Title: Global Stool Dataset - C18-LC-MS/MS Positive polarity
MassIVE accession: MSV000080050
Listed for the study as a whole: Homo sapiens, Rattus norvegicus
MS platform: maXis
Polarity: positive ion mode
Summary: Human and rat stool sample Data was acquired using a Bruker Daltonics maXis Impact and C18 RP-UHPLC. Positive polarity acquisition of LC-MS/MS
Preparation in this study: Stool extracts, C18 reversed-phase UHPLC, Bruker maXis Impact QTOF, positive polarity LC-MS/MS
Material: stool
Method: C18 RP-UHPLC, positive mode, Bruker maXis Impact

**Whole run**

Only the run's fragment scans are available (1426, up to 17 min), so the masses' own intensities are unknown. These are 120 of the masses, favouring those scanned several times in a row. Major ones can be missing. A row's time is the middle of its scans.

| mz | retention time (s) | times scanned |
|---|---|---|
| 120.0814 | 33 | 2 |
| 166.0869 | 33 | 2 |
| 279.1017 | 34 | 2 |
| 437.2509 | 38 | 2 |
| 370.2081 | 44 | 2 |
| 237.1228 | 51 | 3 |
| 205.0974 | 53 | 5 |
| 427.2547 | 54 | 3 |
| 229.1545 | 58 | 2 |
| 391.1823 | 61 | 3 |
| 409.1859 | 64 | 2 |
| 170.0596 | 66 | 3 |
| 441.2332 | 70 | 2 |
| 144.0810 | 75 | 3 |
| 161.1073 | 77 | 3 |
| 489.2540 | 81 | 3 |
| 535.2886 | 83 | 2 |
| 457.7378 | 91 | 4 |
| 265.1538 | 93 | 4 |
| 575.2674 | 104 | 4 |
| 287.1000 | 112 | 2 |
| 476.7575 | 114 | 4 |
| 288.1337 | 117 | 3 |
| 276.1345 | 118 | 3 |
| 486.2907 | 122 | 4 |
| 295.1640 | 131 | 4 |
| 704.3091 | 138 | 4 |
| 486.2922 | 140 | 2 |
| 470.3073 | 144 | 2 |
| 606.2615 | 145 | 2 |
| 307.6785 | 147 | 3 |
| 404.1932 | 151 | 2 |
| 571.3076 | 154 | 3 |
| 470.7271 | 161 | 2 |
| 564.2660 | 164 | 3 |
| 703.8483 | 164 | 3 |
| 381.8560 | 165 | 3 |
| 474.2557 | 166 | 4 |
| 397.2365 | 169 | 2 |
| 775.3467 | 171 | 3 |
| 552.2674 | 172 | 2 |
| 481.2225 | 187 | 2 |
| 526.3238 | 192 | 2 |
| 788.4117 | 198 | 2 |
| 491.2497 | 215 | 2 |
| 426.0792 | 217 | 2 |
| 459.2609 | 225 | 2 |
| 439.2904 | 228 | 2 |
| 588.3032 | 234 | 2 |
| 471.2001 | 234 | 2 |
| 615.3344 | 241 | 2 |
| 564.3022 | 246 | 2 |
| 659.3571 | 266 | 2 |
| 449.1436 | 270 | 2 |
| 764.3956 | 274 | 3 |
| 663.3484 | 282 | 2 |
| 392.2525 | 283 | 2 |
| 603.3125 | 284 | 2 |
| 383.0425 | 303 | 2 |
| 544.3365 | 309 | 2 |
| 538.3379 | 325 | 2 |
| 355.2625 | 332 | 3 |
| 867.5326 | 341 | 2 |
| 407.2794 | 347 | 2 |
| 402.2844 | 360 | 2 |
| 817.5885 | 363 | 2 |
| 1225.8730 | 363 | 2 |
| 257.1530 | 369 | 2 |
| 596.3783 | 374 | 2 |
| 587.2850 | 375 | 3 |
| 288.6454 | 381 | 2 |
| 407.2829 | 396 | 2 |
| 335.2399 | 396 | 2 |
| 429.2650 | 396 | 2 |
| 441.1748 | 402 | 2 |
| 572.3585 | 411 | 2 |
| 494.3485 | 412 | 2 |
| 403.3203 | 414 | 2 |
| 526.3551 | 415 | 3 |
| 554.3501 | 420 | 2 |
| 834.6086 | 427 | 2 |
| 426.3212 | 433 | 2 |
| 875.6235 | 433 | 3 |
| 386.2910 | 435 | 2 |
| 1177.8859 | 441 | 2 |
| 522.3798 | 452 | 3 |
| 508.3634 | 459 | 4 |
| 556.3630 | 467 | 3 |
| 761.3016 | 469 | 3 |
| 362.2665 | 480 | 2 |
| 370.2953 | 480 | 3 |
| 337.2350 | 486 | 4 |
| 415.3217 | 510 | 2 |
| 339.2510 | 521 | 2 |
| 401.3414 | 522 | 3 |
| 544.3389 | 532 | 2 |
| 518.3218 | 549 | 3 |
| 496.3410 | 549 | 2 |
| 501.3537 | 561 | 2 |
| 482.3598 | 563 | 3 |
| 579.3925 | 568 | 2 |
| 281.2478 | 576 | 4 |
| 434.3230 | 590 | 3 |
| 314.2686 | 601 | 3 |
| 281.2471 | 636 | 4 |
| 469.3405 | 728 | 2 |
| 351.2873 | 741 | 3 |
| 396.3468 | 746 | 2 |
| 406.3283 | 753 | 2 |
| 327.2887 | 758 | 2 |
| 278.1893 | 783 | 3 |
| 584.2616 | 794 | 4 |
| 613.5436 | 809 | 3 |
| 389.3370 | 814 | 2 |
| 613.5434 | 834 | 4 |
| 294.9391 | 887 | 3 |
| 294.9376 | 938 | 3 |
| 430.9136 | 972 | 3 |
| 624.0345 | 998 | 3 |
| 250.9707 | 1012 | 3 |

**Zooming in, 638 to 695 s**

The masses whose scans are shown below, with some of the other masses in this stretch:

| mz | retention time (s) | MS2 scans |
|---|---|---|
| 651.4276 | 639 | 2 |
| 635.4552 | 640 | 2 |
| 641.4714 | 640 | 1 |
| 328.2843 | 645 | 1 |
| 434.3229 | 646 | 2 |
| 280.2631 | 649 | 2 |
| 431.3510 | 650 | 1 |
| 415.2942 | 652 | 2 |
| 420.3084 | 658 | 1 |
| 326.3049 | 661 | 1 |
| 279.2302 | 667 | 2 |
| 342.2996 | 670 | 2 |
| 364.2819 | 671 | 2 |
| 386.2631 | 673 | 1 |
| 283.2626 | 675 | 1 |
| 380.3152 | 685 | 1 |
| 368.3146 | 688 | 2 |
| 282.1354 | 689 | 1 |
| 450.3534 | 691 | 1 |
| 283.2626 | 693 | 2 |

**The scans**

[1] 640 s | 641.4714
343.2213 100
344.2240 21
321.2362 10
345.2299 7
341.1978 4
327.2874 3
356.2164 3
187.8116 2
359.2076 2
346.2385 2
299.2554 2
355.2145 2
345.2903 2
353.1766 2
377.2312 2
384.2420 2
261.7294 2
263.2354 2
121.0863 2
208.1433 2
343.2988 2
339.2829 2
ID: Tentative composition C38H66NaO6+.
Peaks: 343.2213 C20H32NaO3+

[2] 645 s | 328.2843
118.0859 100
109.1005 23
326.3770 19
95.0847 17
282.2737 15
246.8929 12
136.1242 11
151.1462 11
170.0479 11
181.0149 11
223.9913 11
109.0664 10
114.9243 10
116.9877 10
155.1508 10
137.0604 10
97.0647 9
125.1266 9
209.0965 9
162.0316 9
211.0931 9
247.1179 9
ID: [M+H]+ of C19H37NO3; a weak lead is Val-C14:0, CCCCCCCCCCCCCC(=O)NC(C(=O)O)C(C)C or something close to it. Estimated probability 0.59. Class: Carboxylic acids and derivatives.
Chance of each structure for C19H37NO3 [M+H]+: Val-C14:0, CCCCCCCCCCCCCC(=O)NC(C(=O)O)C(C)C (0.15); something else (0.85)
Peaks: 137.0604 C8H9O2+; 118.0859 C5H12NO2+; 109.1005 C8H13+; 97.0647 C6H9O+; 95.0847 C7H11+

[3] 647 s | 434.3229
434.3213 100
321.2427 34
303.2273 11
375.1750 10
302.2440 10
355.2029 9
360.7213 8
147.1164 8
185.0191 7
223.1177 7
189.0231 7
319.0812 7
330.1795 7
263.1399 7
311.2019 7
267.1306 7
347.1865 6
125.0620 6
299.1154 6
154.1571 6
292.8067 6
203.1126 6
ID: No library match. Formula: undetermined. Low-mass fragments fit 147.1164 C11H15+.

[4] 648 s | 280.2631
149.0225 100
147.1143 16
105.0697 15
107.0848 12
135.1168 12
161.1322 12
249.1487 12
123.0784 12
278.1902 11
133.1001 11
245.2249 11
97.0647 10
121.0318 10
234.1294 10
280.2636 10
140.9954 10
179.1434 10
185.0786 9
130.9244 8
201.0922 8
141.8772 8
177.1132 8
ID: Tentative composition C18H34NO+. Much of the strong signal is not assigned to this ion.

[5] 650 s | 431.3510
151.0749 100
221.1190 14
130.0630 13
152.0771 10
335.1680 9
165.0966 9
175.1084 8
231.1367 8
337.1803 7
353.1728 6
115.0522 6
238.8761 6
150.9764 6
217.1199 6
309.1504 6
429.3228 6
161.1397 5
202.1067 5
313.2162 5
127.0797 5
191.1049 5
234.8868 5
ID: Tentative composition C28H47O3+. Estimated probability 0.80.
Peaks: 231.1367 C15H19O2+; 151.0749 C9H11O2+

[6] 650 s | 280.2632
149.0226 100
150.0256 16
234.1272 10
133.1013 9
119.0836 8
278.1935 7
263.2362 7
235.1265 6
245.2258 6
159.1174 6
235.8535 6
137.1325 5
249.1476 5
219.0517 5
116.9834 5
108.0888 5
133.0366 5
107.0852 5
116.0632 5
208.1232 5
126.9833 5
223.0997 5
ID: Tentative composition C18H34NO+. Much of the strong signal is not assigned to this ion.

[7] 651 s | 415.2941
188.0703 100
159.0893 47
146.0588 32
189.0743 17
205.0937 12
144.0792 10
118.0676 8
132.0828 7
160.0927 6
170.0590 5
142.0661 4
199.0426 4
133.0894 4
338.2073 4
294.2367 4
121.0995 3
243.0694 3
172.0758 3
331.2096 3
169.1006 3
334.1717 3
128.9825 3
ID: Tentative composition C23H40N2NaO3+. This ion alone may not settle the call. Estimated probability 0.62.
Peaks: 205.0937 C9H14N2NaO2+; 188.0703 C11H10NO2+; 170.0590 C11H8NO+; 159.0893 C8H12N2Na+; 146.0588 C9H8NO+; 144.0792 C8H11NNa+

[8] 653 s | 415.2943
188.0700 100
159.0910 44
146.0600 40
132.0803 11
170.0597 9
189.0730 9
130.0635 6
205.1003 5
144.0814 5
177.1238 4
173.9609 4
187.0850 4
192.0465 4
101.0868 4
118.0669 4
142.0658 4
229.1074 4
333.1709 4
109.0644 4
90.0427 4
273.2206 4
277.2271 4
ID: Tentative: Trp-C14:0 (C25H38N2O3, [M+H]+), CCCCCCCCCCCCCC(=O)NC(Cc1c[nH]c2ccccc12)C(=O)O, or a close isomer. Chain, branch and double-bond positions are not determined.
Peaks: 205.1003 C16H13+; 188.0700 C11H10NO2+; 187.0850 C11H11N2O+; 170.0597 C11H8NO+; 159.0910 C10H11N2+; 146.0600 C9H8NO+; 144.0814 C10H10N+; 142.0658 C10H8N+; 132.0803 C9H10N+

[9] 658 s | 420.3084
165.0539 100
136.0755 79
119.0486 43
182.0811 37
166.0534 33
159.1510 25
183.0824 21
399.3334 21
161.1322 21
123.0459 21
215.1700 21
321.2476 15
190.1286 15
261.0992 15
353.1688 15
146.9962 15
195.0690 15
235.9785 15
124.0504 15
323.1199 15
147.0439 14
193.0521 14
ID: [M+H]+ of C25H41NO4; probably Tyr-C16:0, CCCCCCCCCCCCCCCC(=O)NC(Cc1ccc(O)cc1)C(=O)O or a near isomer.

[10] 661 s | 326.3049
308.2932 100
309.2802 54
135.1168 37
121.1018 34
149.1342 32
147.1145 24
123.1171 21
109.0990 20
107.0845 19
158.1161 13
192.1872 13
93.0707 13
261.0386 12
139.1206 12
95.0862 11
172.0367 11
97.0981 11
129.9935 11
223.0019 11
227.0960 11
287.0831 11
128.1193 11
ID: Ion formula C20H40NO2+; adduct and structure open. Estimated probability 1.00.
Peaks: 309.2802 C20H37O2+ loss of NH3; 308.2932 C20H38NO+ loss of H2O; 158.1161 C8H16NO2+; 135.1168 C10H15+; 123.1171 C9H15+; 121.1018 C9H13+; 107.0845 C8H11+; 95.0862 C7H11+; 93.0707 C7H9+

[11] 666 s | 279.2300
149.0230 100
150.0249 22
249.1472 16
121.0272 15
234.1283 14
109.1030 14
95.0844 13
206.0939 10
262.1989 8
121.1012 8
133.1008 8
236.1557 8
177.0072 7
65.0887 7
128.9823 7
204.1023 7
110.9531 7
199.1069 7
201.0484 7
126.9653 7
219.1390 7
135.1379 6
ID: Ion formula C18H31O2+; adduct and structure open. A better scan would help confirm this. Much of the strong signal is not assigned to this ion.

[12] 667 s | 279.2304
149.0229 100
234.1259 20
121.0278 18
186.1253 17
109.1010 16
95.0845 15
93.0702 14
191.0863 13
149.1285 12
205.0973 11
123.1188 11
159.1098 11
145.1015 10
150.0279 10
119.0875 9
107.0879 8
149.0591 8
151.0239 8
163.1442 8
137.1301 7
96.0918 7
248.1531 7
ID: Ion formula C18H31O2+; adduct and structure open. A better scan would help confirm this. Much of the strong signal is not assigned to this ion.

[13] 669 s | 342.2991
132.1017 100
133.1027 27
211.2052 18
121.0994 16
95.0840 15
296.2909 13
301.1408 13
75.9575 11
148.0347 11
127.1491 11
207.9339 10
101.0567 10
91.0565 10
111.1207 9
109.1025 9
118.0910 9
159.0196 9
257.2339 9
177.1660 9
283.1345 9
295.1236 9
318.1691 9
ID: Ion formula C20H40NO3+; adduct and structure open. A better scan would help confirm this.

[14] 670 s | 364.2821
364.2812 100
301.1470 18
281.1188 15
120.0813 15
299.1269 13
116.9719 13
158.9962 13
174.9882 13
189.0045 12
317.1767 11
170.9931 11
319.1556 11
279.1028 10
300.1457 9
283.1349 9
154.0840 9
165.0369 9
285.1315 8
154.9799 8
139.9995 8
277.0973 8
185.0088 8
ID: Ion formula C20H39NNaO3+; adduct and structure open. This ion alone may not settle the call.

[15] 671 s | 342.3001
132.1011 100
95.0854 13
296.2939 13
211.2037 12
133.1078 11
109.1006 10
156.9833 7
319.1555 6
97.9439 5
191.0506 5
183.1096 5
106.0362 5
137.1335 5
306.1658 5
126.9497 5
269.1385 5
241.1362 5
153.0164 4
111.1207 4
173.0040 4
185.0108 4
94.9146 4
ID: C20H40NO3+; most likely C20H39NO3 as [M+H]+. No structure assigned. Estimated probability 0.81. Class: Carboxylic acids and derivatives.
Peaks: 296.2939 C19H38NO+ loss of CH2O2; 132.1011 C6H14NO2+; 109.1006 C8H13+; 95.0854 C7H11+

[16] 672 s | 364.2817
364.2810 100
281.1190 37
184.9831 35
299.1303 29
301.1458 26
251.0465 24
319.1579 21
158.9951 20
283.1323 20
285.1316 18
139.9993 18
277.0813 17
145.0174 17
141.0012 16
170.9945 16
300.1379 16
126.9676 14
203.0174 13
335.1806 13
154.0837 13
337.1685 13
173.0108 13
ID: Comes out with scan 15, and together they fit one molecule, C20H39NO3, as [M+H]+ there and [M+Na]+ here. The ion is then C20H39NNaO3+.

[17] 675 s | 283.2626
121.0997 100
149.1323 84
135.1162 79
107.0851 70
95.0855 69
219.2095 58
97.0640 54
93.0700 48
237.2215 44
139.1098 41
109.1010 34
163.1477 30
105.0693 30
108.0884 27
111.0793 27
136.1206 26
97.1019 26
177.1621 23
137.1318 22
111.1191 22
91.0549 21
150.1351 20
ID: Ion formula C18H35O2+; adduct and structure open. A better scan would help confirm this. Estimated probability 0.93.
Peaks: 237.2215 C16H29O+ loss of C2H6O; 219.2095 C16H27+; 149.1323 C11H17+; 137.1318 C10H17+; 135.1162 C10H15+; 111.0793 C7H11O+; 109.1010 C8H13+; 107.0851 C8H11+; 105.0693 C8H9+; 97.1019 C7H13+; 97.0640 C6H9O+; 95.0855 C7H11+; 93.0700 C7H9+; 91.0549 C7H7+

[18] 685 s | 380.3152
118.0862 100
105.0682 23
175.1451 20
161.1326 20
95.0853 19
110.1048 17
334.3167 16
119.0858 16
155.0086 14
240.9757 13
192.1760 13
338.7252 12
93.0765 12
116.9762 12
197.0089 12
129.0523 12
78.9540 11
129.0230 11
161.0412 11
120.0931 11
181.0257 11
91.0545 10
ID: A weak lead: FA 18:2 amide of valine, C23H41NO3, [M+H]+. Much of the strong signal is not assigned to this ion.

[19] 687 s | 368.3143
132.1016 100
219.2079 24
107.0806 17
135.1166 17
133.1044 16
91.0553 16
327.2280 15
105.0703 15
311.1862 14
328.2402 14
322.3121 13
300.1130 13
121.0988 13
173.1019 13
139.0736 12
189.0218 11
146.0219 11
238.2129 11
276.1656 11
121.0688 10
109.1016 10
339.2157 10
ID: Tentative composition C22H42NO3+. Much of the strong signal is not assigned to this ion.

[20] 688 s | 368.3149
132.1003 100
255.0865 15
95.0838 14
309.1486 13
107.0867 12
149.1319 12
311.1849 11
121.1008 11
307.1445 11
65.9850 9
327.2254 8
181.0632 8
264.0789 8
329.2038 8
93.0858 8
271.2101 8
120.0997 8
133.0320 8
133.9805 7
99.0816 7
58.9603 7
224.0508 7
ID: Tentative composition C22H42NO3+. A better scan would help confirm this. Much of the strong signal is not assigned to this ion.

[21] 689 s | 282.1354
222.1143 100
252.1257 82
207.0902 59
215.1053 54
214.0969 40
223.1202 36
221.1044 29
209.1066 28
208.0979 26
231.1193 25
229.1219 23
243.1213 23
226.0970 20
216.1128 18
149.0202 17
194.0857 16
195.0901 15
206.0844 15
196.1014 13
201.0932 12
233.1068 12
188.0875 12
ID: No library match. Formula: undetermined. Neutral losses: CH2O to 252.1257, C2H4O2 to 222.1143.

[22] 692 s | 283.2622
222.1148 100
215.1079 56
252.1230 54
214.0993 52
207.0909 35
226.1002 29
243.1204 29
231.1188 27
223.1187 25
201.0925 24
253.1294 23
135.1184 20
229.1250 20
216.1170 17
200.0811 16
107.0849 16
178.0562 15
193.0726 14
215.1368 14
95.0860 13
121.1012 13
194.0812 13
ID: Tentative composition C18H35O2+. A better scan would help confirm this. Much of the strong signal is not assigned to this ion.

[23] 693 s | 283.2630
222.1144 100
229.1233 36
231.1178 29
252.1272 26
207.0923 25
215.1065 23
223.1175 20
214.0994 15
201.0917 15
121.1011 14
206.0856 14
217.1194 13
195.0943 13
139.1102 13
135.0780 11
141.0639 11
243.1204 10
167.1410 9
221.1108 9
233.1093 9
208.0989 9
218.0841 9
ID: Tentative composition C18H35O2+. A better scan would help confirm this. Much of the strong signal is not assigned to this ion.

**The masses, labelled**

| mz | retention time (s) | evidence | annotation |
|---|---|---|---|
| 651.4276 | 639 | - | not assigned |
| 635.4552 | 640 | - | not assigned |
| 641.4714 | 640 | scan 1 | tentatively C38H66NaO6+ |
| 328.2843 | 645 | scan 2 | tentatively Val-C14:0 or an isomer, C19H37NO3 [M+H]+ |
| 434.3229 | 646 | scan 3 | not assigned |
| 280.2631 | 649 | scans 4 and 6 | tentatively C18H34NO+ (the spectrum may be mixed) |
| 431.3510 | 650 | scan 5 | tentatively C28H47O3+ |
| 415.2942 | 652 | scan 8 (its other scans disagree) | tentatively Trp-C14:0 or an isomer, C25H38N2O3 [M+H]+ |
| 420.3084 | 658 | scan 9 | likely Tyr-C16:0 or an isomer, C25H41NO4 [M+H]+ |
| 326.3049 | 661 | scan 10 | C20H40NO2+ |
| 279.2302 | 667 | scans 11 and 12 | probably C18H31O2+ (the spectrum may be mixed) |
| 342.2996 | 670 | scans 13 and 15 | probably C20H39NO3 [M+H]+ |
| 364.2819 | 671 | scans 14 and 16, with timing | probably [M+Na]+ of the molecule that gives 342.2996 (C20H39NO3) |
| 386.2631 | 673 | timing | probably [M+2Na-H]+ of the molecule that gives 342.2996 (C20H39NO3) |
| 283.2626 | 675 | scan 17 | probably C18H35O2+ |
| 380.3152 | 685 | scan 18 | tentatively FA 18:2 amide of valine, C23H41NO3 [M+H]+ (the spectrum may be mixed) |
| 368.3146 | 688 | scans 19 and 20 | tentatively C22H42NO3+ (the spectrum may be mixed) |
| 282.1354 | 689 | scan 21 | not assigned |
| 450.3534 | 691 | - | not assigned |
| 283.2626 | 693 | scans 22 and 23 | tentatively C18H35O2+ (the spectrum may be mixed) |

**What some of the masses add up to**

- At 670 s, 3 masses probably come from one molecule, C20H39NO3: 342.2996 [M+H]+, 364.2819 [M+Na]+ and 386.2631 [M+2Na-H]+.